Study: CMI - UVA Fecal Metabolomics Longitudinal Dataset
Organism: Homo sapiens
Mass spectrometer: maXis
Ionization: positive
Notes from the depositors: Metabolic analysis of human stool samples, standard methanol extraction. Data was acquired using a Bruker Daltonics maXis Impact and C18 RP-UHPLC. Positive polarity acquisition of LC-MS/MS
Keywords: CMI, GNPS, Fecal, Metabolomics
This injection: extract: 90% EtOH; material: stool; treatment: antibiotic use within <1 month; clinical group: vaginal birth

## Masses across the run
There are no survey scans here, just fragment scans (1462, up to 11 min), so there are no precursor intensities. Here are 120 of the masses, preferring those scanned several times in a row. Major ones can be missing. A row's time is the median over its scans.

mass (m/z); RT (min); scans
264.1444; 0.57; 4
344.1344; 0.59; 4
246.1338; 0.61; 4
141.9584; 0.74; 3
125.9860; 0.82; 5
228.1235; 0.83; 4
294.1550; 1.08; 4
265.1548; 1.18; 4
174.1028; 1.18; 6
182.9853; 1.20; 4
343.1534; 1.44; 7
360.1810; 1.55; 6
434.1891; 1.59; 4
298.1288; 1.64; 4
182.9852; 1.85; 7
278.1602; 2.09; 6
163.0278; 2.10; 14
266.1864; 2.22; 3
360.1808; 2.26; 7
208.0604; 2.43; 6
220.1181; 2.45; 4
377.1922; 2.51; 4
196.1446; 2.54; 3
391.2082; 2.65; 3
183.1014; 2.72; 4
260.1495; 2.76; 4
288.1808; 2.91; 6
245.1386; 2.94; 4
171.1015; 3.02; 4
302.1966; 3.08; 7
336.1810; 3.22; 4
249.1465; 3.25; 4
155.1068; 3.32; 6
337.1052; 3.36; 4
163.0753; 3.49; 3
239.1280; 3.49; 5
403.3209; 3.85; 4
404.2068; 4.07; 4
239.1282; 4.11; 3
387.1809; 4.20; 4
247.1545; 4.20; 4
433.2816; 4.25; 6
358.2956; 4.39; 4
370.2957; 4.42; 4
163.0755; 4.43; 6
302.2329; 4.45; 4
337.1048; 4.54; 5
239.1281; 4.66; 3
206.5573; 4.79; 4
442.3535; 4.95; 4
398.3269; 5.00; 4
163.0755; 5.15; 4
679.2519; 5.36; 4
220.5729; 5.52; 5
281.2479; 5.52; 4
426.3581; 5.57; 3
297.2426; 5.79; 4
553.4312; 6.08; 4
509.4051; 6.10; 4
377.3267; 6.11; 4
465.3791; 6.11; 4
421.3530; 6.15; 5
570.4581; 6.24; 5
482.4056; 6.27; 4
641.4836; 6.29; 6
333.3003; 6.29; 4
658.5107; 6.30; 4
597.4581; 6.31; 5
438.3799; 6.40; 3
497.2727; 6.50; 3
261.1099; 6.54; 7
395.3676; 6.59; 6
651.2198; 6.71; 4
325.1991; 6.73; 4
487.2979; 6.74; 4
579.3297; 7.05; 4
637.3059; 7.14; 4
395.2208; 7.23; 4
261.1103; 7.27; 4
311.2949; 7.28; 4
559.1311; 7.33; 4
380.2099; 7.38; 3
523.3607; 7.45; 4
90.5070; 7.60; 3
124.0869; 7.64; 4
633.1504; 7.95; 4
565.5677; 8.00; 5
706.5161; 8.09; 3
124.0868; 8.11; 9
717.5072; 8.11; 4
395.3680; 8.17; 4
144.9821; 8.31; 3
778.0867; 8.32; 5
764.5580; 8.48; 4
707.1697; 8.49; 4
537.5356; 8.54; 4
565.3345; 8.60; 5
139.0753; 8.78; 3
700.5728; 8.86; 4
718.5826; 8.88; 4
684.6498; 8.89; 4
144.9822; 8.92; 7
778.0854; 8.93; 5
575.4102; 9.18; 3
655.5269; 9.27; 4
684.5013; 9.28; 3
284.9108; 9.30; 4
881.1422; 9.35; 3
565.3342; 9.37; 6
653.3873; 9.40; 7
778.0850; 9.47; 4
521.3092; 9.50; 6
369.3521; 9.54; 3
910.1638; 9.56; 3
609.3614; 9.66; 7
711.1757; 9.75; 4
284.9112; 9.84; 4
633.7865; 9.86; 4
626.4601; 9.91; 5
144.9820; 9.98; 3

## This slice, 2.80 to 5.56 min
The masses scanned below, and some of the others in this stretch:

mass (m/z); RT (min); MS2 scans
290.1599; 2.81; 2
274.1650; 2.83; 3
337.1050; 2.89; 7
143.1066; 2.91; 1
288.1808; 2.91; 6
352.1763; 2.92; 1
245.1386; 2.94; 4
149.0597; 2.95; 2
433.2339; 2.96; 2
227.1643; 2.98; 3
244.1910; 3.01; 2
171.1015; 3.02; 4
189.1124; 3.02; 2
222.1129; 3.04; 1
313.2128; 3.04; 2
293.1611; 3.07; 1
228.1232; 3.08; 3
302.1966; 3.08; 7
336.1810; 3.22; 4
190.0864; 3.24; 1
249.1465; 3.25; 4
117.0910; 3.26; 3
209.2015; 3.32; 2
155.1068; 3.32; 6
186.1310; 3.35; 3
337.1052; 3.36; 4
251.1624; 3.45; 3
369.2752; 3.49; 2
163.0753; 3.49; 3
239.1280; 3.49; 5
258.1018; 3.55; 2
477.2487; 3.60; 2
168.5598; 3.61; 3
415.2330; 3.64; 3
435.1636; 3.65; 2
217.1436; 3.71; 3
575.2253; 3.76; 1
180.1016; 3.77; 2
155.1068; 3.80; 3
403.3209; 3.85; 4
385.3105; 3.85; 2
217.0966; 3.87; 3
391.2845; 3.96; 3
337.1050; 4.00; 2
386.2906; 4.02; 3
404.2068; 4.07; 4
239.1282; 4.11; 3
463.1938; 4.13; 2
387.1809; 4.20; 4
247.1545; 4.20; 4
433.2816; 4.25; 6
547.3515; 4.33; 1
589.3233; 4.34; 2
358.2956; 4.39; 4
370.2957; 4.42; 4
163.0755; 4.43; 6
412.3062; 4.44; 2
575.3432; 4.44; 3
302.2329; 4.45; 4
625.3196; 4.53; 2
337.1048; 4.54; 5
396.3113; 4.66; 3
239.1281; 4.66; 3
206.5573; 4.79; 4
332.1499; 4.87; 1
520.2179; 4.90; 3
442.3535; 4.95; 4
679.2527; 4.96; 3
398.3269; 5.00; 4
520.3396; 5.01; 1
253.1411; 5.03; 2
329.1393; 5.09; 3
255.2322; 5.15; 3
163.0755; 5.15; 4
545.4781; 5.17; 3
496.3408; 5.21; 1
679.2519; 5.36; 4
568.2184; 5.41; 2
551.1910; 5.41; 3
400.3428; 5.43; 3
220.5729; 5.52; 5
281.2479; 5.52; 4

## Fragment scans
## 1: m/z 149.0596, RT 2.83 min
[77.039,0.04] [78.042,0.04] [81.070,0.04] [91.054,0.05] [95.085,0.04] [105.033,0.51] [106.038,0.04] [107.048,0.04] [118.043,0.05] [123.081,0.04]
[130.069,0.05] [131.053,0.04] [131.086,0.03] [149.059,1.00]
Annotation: C9H9O2+; most likely C9H8O2 as [M+H]+. No structure assigned. Confidence 0.90.
Peak assignments: 77.039 = C6H5+ (C3H4O2 lost) | 91.054 = C7H7+ (C2H2O2 lost) | 105.033 = C7H5O+ (C2H4O lost) | 149.059 = precursor
Chance of each structure for C9H8O2 [M+H]+: Cinnamic acid, O=C(O)C=Cc1ccccc1 0.08 | 2,4-benzodioxepine, C1=c2ccccc2=COCO1 0.06 | none of these 0.86

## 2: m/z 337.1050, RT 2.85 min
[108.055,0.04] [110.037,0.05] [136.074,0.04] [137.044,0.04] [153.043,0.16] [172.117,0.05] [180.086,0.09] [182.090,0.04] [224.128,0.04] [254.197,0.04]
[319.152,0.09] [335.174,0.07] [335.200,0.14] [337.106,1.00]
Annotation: Tentative composition C18H18NaO5+.

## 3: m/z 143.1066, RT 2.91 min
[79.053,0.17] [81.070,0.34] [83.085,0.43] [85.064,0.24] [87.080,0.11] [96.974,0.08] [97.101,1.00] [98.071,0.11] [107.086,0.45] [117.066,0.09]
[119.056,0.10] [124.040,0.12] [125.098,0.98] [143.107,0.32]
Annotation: C8H15O2+; most likely C8H14O2 as [M+H]+. No structure assigned. A better scan would help confirm this. Confidence 0.81.
Peak assignments: 79.053 = C6H7+ | 81.070 = C6H9+ (C2H6O2 lost) | 83.085 = C6H11+ (C2H4O2 lost) | 87.080 = C5H11O+ (C3H4O lost) | 97.101 = C7H13+ (CH2O2 lost) | 107.086 = C8H11+ (2 H2O lost) | 143.107 = precursor
Chance of each structure for C8H14O2 [M+H]+: gamma-Octanolactone, CCCCC1CCC(=O)O1 0.15 | 4-butyloxolan-2-one, CCCCC1COC(=O)C1 0.07 | CCCC1CCCC(=O)O1 0.06 | none of these 0.72

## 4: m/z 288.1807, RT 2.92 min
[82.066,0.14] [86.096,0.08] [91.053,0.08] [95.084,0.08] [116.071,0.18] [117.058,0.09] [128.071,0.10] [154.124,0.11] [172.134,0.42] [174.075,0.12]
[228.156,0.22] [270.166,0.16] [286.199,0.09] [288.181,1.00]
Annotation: C14H26NO5+; most likely C14H25NO5 as [M+H]+. No structure assigned.

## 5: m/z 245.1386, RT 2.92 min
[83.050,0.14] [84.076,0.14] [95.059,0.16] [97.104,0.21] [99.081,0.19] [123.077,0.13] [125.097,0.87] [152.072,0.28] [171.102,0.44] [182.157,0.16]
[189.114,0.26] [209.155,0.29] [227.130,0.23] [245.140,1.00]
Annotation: Neutral losses: C6H10O4 to 99.081. Low-mass fragments fit 171.102 C9H15O3+. No confident formula. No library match.

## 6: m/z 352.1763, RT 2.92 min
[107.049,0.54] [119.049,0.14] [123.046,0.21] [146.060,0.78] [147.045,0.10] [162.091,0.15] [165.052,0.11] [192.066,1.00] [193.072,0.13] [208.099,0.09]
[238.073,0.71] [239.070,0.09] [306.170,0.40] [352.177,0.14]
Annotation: C18H26NO6+; most likely C18H25NO6 as [M+H]+. No structure assigned. Confidence 0.92. Likely class: Carboxylic acids and derivatives.
Peak assignments: 107.049 = C7H7O+ | 119.049 = C8H7O+ | 146.060 = C9H8NO+ | 147.045 = C9H7O2+ | 162.091 = C10H12NO+ | 192.066 = C10H10NO3+ | 239.070 = C15H11O3+ | 306.170 = C17H24NO4+ (CH2O2 lost) | 352.177 = precursor

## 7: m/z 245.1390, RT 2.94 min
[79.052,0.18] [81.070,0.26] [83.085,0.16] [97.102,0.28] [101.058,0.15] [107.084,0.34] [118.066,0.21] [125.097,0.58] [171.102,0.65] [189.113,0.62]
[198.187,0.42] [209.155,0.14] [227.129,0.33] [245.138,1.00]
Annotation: Neutral losses: H2O to 227.129, C6H10O5 to 83.085. Low-mass fragments fit 83.085 C6H11+, 81.070 C6H9+. No confident formula. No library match.

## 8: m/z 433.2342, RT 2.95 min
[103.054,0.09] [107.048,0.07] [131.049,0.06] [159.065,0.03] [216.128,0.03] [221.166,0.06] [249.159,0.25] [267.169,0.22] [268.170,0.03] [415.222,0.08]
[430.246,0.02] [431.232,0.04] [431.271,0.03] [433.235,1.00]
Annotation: Tentative composition C23H33N2O6+. Confidence 0.59.
Peak assignments: 103.054 = C8H7+ | 107.048 = C7H7O+ | 131.049 = C9H7O+ | 159.065 = C7H11O4+ | 221.166 = C13H21N2O+ | 249.159 = C14H21N2O2+ | 415.222 = C23H31N2O5+ (H2O lost) | 433.235 = precursor
Chance of each structure for C23H32N2O6 [M+H]+: Enciprazine, COc1ccccc1N1CCN(CC(O)COc2cc(OC)c(OC)c(OC)c2)CC1 0.43 | none of these 0.57

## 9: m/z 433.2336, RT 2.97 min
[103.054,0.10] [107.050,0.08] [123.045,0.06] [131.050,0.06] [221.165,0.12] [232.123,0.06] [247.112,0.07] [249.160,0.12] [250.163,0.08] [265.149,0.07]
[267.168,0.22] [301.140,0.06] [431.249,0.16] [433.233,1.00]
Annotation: Low-mass fragments fit 103.054 C8H7+. No confident formula. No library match.

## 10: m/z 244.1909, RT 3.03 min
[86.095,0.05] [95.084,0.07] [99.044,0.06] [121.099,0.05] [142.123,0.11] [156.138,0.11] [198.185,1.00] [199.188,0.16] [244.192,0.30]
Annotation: C13H26NO3+; most likely C13H25NO3 as [M+H]+. No structure assigned. A better scan would help confirm this. Confidence 0.72.
Peak assignments: 99.044 = C5H7O2+ | 142.123 = C8H16NO+ | 156.138 = C9H18NO+ (C4H8O2 lost) | 198.185 = C12H24NO+ (CH2O2 lost) | 244.192 = precursor

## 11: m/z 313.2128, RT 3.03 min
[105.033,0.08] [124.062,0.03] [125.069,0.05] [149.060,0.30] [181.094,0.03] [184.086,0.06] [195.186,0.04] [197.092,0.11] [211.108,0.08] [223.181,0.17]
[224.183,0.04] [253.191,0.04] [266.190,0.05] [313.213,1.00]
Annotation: Tentative composition C16H29N2O4+. Confidence 0.86.
Peak assignments: 105.033 = C7H5O+ | 149.060 = C9H9O2+ | 195.186 = C12H23N2+ | 197.092 = C9H13N2O3+ | 211.108 = C10H15N2O3+ | 223.181 = C13H23N2O+ (C3H6O3 lost) | 253.191 = C14H25N2O2+ (C2H4O2 lost) | 313.213 = precursor

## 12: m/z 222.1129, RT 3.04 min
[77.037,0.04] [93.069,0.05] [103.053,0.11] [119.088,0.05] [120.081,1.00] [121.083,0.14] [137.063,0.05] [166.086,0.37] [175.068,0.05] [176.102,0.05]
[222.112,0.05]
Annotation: C12H16NO3+; most likely C12H15NO3 as [M+H]+. No structure assigned. Confidence 0.91. Likely class: Carboxylic acids and derivatives.
Peak assignments: 93.069 = C7H9+ | 120.081 = C8H10N+ | 166.086 = C9H12NO2+ (C3H4O lost) | 222.112 = precursor

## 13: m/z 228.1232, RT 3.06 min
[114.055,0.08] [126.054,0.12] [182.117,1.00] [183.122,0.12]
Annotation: C11H18NO4+; most likely C11H17NO4 as [M+H]+. No structure assigned. Confidence 0.97. Likely class: Carboxylic acids and derivatives.
Peak assignments: 114.055 = C5H8NO2+ | 126.054 = C6H8NO2+ | 182.117 = C10H16NO2+ (CH2O2 lost)
Chance of each structure for C11H17NO4 [M+H]+: 2-(2,6-dioxopiperidin-1-yl)-4-methylpentanoic acid, CC(C)CC(C(=O)O)N1C(=O)CCCC1=O 0.14 | 2-(2,6-dioxopiperidin-1-yl)-3-methylpentanoic acid, CCC(C)C(C(=O)O)N1C(=O)CCCC1=O 0.14 | 2-(2,6-dioxopiperidin-1-yl)hexanoic acid, CCCCC(C(=O)O)N1C(=O)CCCC1=O 0.08 | none of these 0.64

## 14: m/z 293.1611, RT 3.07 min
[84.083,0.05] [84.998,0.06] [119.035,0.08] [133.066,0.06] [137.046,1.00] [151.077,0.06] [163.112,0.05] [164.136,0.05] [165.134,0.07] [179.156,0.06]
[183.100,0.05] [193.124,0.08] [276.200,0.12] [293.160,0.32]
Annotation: Low-mass fragments fit 137.046 C5H5N4O+, 119.035 C5H3N4+. Candidate ion formulas, none certain: C14H21N4O3+ 0.11. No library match.

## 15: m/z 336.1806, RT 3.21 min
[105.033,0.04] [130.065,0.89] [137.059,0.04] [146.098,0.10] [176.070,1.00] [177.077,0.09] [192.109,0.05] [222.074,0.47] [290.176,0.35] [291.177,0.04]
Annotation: C18H26NO5+; most likely C18H25NO5 as [M+H]+. No structure assigned. Confidence 0.96. Likely class: Carboxylic acids and derivatives.
Peak assignments: 105.033 = C7H5O+ | 130.065 = C9H8N+ | 137.059 = C8H9O2+ | 176.070 = C10H10NO2+ | 290.176 = C17H24NO3+ (CH2O2 lost)
Chance of each structure for C18H25NO5 [M+H]+: CCCCCC(=O)CC(NC(Cc1ccccc1)C(=O)O)C(=O)O (in silico) 0.17 | none of these 0.83

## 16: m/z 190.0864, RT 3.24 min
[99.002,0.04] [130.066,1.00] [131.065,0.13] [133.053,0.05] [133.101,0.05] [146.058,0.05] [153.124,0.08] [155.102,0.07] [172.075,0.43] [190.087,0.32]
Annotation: C11H12NO2+; most likely C11H11NO2 as [M+H]+. No structure assigned. Confidence 0.97.
Peak assignments: 130.066 = C9H8N+ (C2H4O2 lost) | 172.075 = C11H10NO+ (H2O lost) | 190.087 = precursor
Chance of each structure for C11H11NO2 [M+H]+: Indole-3-propionic acid, O=C(O)CCc1c[nH]c2ccccc12 0.35 | none of these 0.65

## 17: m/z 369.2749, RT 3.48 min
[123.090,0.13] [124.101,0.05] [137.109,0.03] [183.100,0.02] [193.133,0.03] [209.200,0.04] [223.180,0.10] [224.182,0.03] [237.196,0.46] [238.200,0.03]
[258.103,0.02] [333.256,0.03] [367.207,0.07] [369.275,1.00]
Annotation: Candidate ion formulas, none certain: C20H37N2O4+ 0.13. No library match.

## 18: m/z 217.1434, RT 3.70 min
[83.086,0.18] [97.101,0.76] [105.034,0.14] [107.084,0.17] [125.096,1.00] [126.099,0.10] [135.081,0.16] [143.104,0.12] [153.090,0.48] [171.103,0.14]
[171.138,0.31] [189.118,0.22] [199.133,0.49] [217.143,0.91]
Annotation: C11H21O4+; most likely C11H20O4 as [M+H]+. No structure assigned. Confidence 0.92.
Peak assignments: 83.086 = C6H11+ | 97.101 = C7H13+ | 105.034 = C7H5O+ | 125.096 = C8H13O+ (C3H8O3 lost) | 135.081 = C9H11O+ | 153.090 = C9H13O2+ | 171.138 = C10H19O2+ (CH2O2 lost) | 199.133 = C11H19O3+ (H2O lost) | 217.143 = precursor
Chance of each structure for C11H20O4 [M+H]+: azelaic acid monoethyl ester, CCOC(=O)CCCCCCCC(=O)O 0.54 | Undecanedioic acid, O=C(O)CCCCCCCCCC(=O)O 0.03 | none of these 0.43

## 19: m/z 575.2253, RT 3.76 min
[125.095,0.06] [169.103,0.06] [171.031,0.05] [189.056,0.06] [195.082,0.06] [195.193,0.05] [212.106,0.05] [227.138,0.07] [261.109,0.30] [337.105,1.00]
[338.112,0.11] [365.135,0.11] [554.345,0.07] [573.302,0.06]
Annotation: C31H36NaO9+; most likely C31H36O9 as [M+Na]+. No structure assigned. A better scan would help confirm this. Confidence 0.74.
Peak assignments: 125.095 = C8H13O+ | 261.109 = C13H18NaO4+ | 337.105 = C18H18NaO5+ | 338.112 = C18H19NaO5+• | 365.135 = C20H22NaO5+

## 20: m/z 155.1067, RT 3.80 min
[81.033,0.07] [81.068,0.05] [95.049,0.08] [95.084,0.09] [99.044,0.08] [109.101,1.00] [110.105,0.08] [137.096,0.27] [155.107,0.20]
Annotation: C9H15O2+; most likely C9H14O2 as [M+H]+. No structure assigned. Confidence 0.98.
Peak assignments: 81.033 = C5H5O+ (C4H10O lost) | 95.049 = C6H7O+ (C3H8O lost) | 99.044 = C5H7O2+ (C4H8 lost) | 109.101 = C8H13+ (CH2O2 lost) | 137.096 = C9H13O+ (H2O lost) | 155.107 = precursor
Chance of each structure for C9H14O2 [M+H]+: 2-nonen-4-olide, CCCCCC1C=CC(=O)O1 0.43 | 2-butan-2-yl-2,3-dihydropyran-6-one, CCC(C)C1CC=CC(=O)O1 0.05 | 2-butyl-3-methyl-2H-furan-5-one, CCCCC1OC(=O)C=C1C 0.03 | none of these 0.49

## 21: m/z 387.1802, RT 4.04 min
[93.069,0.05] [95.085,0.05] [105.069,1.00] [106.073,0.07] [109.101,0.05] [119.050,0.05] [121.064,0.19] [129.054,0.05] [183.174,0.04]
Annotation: C22H27O6+; most likely C22H26O6 as [M+H]+. No structure assigned. Confidence 0.91.
Peak assignments: 93.069 = C7H9+ | 95.085 = C7H11+ | 105.069 = C8H9+ | 109.101 = C8H13+ | 119.050 = C8H7O+ | 121.064 = C8H9O+ | 129.054 = C6H9O3+
Chance of each structure for C22H26O6 [M+H]+: Cc1ccc(C2OC3COC(c4ccc(C)cc4)OC3C(C(O)CO)O2)cc1 0.51 | Cc1ccc(C2OCC(C3OC(c4ccc(C)cc4)OC3C(O)CO)O2)cc1 0.05 | Cc1ccc(C2OCC(C(O)C(O)C3COC(c4ccc(C)cc4)O3)O2)cc1 0.04 | none of these 0.40

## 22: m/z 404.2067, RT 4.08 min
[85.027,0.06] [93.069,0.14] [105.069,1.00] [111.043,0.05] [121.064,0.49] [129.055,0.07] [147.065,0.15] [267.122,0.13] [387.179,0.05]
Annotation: C22H30NO6+; most likely C22H26O6 as [M+NH4]+. No structure assigned. Confidence 0.93.
Peak assignments: 93.069 = C7H9+ | 105.069 = C8H9+ | 111.043 = C6H7O2+ | 121.064 = C8H9O+ | 129.055 = C6H9O3+ | 147.065 = C6H11O4+ | 267.122 = C14H19O5+
Chance of each structure for C22H26O6 [M+NH4]+: Cc1ccc(C2OC3COC(c4ccc(C)cc4)OC3C(C(O)CO)O2)cc1 0.47 | Cc1ccc(C2OCC(C(O)C(O)C3COC(c4ccc(C)cc4)O3)O2)cc1 0.09 | Cc1ccccc1C1OC2COC(c3ccccc3C)OC2C(C(O)CO)O1 0.04 | Cc1ccc(C2OCC(C3OC(c4ccc(C)cc4)OC3C(O)CO)O2)cc1 0.03 | none of these 0.37

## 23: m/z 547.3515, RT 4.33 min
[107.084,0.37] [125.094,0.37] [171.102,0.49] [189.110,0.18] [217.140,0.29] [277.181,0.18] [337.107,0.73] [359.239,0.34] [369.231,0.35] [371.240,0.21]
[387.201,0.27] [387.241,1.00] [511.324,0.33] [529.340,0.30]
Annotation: Neutral losses: H2O to 529.340. No confident formula. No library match.

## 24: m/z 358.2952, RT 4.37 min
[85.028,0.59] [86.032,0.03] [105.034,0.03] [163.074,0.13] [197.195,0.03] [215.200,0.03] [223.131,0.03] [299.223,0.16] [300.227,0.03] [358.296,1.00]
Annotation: Level 3: CAR 13:0 | C20H39NO4 | [M+H]+. The spectrum gives chain length, not branching or attachment site.
Peak assignments: 85.028 = C4H5O2+ | 105.034 = C7H5O+ | 215.200 = C13H27O2+ | 358.296 = precursor

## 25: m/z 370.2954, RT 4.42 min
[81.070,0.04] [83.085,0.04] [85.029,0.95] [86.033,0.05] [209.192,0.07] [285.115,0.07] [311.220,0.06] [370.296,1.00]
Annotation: acylcarnitine; CAR 14:1; C21H39NO4; [M+H]+. The chain is known only by its carbons and double bonds.
Peak assignments: 81.070 = C6H9+ | 83.085 = C6H11+ | 85.029 = C4H5O2+ | 370.296 = precursor

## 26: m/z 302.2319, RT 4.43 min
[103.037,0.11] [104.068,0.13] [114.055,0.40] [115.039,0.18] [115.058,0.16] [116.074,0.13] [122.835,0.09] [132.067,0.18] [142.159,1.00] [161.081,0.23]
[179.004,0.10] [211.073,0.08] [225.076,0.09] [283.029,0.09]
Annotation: Tentative composition C16H32NO4+. A better scan would help confirm this. Confidence 0.81.
Peak assignments: 114.055 = C5H8NO2+ | 115.039 = C5H7O3+ | 142.159 = C9H20N+ | 161.081 = C7H13O4+

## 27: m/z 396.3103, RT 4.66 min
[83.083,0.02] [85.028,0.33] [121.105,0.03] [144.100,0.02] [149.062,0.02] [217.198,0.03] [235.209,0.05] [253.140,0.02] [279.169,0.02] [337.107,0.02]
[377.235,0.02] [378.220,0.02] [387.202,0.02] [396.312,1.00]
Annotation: Lipid: CAR 16:2 (C23H41NO4, [M+H]+).
Peak assignments: 85.028 = C4H5O2+ | 396.312 = precursor

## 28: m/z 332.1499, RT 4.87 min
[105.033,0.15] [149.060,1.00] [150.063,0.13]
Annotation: Best structure, with high confidence: Diethylene glycol dibenzoate, O=C(OCCOCCOC(=O)c1ccccc1)c1ccccc1 (C18H18O5, [M+NH4]+). Confidence 0.97. Likely class: Benzene and substituted derivatives.
Peak assignments: 105.033 = C7H5O+ benzoyl | 149.060 = C9H9O2+ (*CCOC(=O)c1ccccc1)
Chance of each structure for C18H18O5 [M+NH4]+: Diethylene glycol dibenzoate, O=C(OCCOCCOC(=O)c1ccccc1)c1ccccc1 0.97 | none of these 0.03

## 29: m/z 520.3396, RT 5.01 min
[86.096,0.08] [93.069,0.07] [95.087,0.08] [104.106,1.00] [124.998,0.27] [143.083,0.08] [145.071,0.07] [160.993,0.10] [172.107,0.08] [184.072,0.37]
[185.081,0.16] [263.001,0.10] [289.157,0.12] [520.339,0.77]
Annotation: Fragments are those of a lysophosphatidylcholine. Mass fits LPC 18:2, C26H50NO7P, as [M+H]+. Double-bond position and branching are not determined.
Peak assignments: 86.096 = C5H12N+ | 104.106 = C5H14NO+ | 185.081 = C9H13O4+ | 289.157 = C14H26O4P+ | 520.339 = precursor

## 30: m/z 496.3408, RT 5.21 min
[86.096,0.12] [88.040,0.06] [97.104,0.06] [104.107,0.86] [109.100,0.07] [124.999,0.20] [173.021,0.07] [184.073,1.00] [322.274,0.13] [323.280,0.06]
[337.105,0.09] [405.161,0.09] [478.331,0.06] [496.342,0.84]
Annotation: [M+H]+ of LPC 16:0, C24H50NO7P (rule-based lipid annotation). The spectrum gives chain length, not branching or attachment site.
Peak assignments: 86.096 = C5H12N+ | 104.107 = C5H14NO+ | 109.100 = C8H13+ | 124.999 = C2H6O4P+ | 173.021 = C3H10O6P+ | 184.073 = C5H15NO4P+ | 496.342 = precursor

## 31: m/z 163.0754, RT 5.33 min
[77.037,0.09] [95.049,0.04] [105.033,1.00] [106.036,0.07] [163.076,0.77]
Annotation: Composition C10H11O2+; not identified further. Confidence 1.00.
Peak assignments: 95.049 = C6H7O+ (C4H4O lost) | 105.033 = C7H5O+ (C3H6O lost) | 163.076 = precursor
Chance of each structure: Allyl benzoate, C=CCOC(=O)c1ccccc1 as [M+H]+ 0.38 | Benzoylacetone, CC(=O)CC(=O)c1ccccc1 as [M+H]+ 0.11 | 3-hydroxypropyl benzoate, O=C(OCCCO)c1ccccc1 as [M+H-H2O]+ 0.06 | none of these 0.45

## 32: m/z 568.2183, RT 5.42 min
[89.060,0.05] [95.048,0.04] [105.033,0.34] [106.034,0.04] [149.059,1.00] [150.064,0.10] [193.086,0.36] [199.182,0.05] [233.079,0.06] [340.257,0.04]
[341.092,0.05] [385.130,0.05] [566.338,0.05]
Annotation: C30H34NO10+; most likely C30H30O10 as [M+NH4]+. No structure assigned. Confidence 0.92.
Peak assignments: 89.060 = C4H9O2+ | 105.033 = C7H5O+ | 149.059 = C9H9O2+ | 193.086 = C11H13O3+
Chance of each structure for C30H30O10 [M+NH4]+: O=C(OCCOCCOC(=O)c1ccccc1C(=O)OCCOCCOC(=O)c1ccccc1)c1ccccc1 (in silico) 0.19 | none of these 0.81

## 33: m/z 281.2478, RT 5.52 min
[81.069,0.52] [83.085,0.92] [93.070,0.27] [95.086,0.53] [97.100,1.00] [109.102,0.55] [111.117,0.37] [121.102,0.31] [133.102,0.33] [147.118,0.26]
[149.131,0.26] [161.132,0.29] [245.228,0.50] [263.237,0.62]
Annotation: Composition C18H33O2+; not identified further. Confidence 1.00. Likely class: Fatty Acyls.
Peak assignments: 81.069 = C6H9+ | 83.085 = C6H11+ | 93.070 = C7H9+ | 95.086 = C7H11+ | 97.100 = C7H13+ | 109.102 = C8H13+ | 111.117 = C8H15+ | 133.102 = C10H13+ | 263.237 = C18H31O+ (H2O lost)

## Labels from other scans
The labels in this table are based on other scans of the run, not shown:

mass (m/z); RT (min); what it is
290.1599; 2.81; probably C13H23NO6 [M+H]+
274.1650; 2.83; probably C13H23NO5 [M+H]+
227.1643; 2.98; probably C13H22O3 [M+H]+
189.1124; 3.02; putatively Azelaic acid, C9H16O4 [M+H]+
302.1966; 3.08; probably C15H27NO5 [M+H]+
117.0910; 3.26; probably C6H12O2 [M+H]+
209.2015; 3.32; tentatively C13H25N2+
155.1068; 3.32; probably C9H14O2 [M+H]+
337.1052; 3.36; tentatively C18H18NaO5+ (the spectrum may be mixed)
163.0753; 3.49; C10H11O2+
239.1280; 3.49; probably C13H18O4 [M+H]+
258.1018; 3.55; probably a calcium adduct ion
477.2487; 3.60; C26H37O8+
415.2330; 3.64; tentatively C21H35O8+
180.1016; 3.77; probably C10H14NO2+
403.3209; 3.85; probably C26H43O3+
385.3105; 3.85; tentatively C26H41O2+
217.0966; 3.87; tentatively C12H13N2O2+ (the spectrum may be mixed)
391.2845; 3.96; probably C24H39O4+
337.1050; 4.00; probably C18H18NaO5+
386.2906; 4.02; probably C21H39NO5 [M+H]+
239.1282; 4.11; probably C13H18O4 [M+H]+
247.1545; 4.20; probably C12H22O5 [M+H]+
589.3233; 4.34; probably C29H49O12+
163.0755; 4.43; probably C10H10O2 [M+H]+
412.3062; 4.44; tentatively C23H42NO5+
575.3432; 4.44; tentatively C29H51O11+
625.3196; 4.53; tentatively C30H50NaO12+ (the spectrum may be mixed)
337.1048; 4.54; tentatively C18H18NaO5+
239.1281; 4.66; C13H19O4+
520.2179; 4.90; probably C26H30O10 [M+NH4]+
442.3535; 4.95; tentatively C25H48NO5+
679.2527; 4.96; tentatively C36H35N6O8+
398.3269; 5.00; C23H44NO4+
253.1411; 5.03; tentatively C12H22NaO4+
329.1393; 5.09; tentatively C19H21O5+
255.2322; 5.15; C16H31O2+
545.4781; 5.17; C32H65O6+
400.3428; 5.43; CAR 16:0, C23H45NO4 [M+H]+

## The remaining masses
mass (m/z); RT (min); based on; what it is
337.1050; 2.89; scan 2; tentatively C18H18NaO5+
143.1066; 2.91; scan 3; probably C8H14O2 [M+H]+
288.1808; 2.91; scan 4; probably C14H25NO5 [M+H]+
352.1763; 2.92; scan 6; probably C18H25NO6 [M+H]+
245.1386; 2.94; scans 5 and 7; no label
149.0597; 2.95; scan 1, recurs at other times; probably C9H8O2 [M+H]+ (perhaps background, or a peak's tail)
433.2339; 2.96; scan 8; tentatively C23H33N2O6+
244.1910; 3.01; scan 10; probably C13H25NO3 [M+H]+
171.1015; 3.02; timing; probably [M+H-H2O]+ of the molecule that gives 189.1124 (putatively Azelaic acid)
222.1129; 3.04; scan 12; probably C12H15NO3 [M+H]+
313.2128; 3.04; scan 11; tentatively C16H29N2O4+
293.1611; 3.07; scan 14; no label
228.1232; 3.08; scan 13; probably C11H17NO4 [M+H]+
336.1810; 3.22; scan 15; probably C18H25NO5 [M+H]+
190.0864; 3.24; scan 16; probably C11H11NO2 [M+H]+
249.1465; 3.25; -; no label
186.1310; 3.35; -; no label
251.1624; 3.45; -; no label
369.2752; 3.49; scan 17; no label
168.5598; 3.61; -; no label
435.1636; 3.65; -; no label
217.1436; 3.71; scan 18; probably C11H20O4 [M+H]+
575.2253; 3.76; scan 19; probably C31H36O9 [M+Na]+
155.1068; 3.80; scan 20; probably C9H14O2 [M+H]+
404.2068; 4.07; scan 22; probably C22H26O6 [M+NH4]+
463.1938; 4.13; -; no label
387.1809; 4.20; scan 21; probably C22H26O6 [M+H]+
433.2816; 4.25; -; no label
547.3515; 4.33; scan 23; no label
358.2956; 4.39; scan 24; CAR 13:0, C20H39NO4 [M+H]+
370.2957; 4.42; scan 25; CAR 14:1, C21H39NO4 [M+H]+
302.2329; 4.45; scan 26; tentatively C16H32NO4+
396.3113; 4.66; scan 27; CAR 16:2, C23H41NO4 [M+H]+
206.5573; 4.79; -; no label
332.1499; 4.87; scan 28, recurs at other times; Diethylene glycol dibenzoate, C18H18O5 [M+NH4]+, usually a lab contaminant (perhaps background, or a peak's tail)
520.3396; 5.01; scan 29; LPC 18:2, C26H50NO7P [M+H]+
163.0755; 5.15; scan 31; C10H11O2+
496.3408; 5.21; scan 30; LPC 16:0, C24H50NO7P [M+H]+
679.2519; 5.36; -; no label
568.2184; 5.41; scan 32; probably C30H30O10 [M+NH4]+
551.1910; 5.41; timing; probably [M+H]+ of the molecule that gives 568.2184 (C30H30O10)
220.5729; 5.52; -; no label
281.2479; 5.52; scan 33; C18H33O2+

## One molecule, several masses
- At 3.02 min, 2 masses probably come from one molecule, putatively Azelaic acid (C9H16O4): 189.1124 [M+H]+ and 171.1015 [M+H-H2O]+.
- At 5.41 min, 2 masses probably come from one molecule, C30H30O10: 568.2184 [M+NH4]+ and 551.1910 [M+H]+.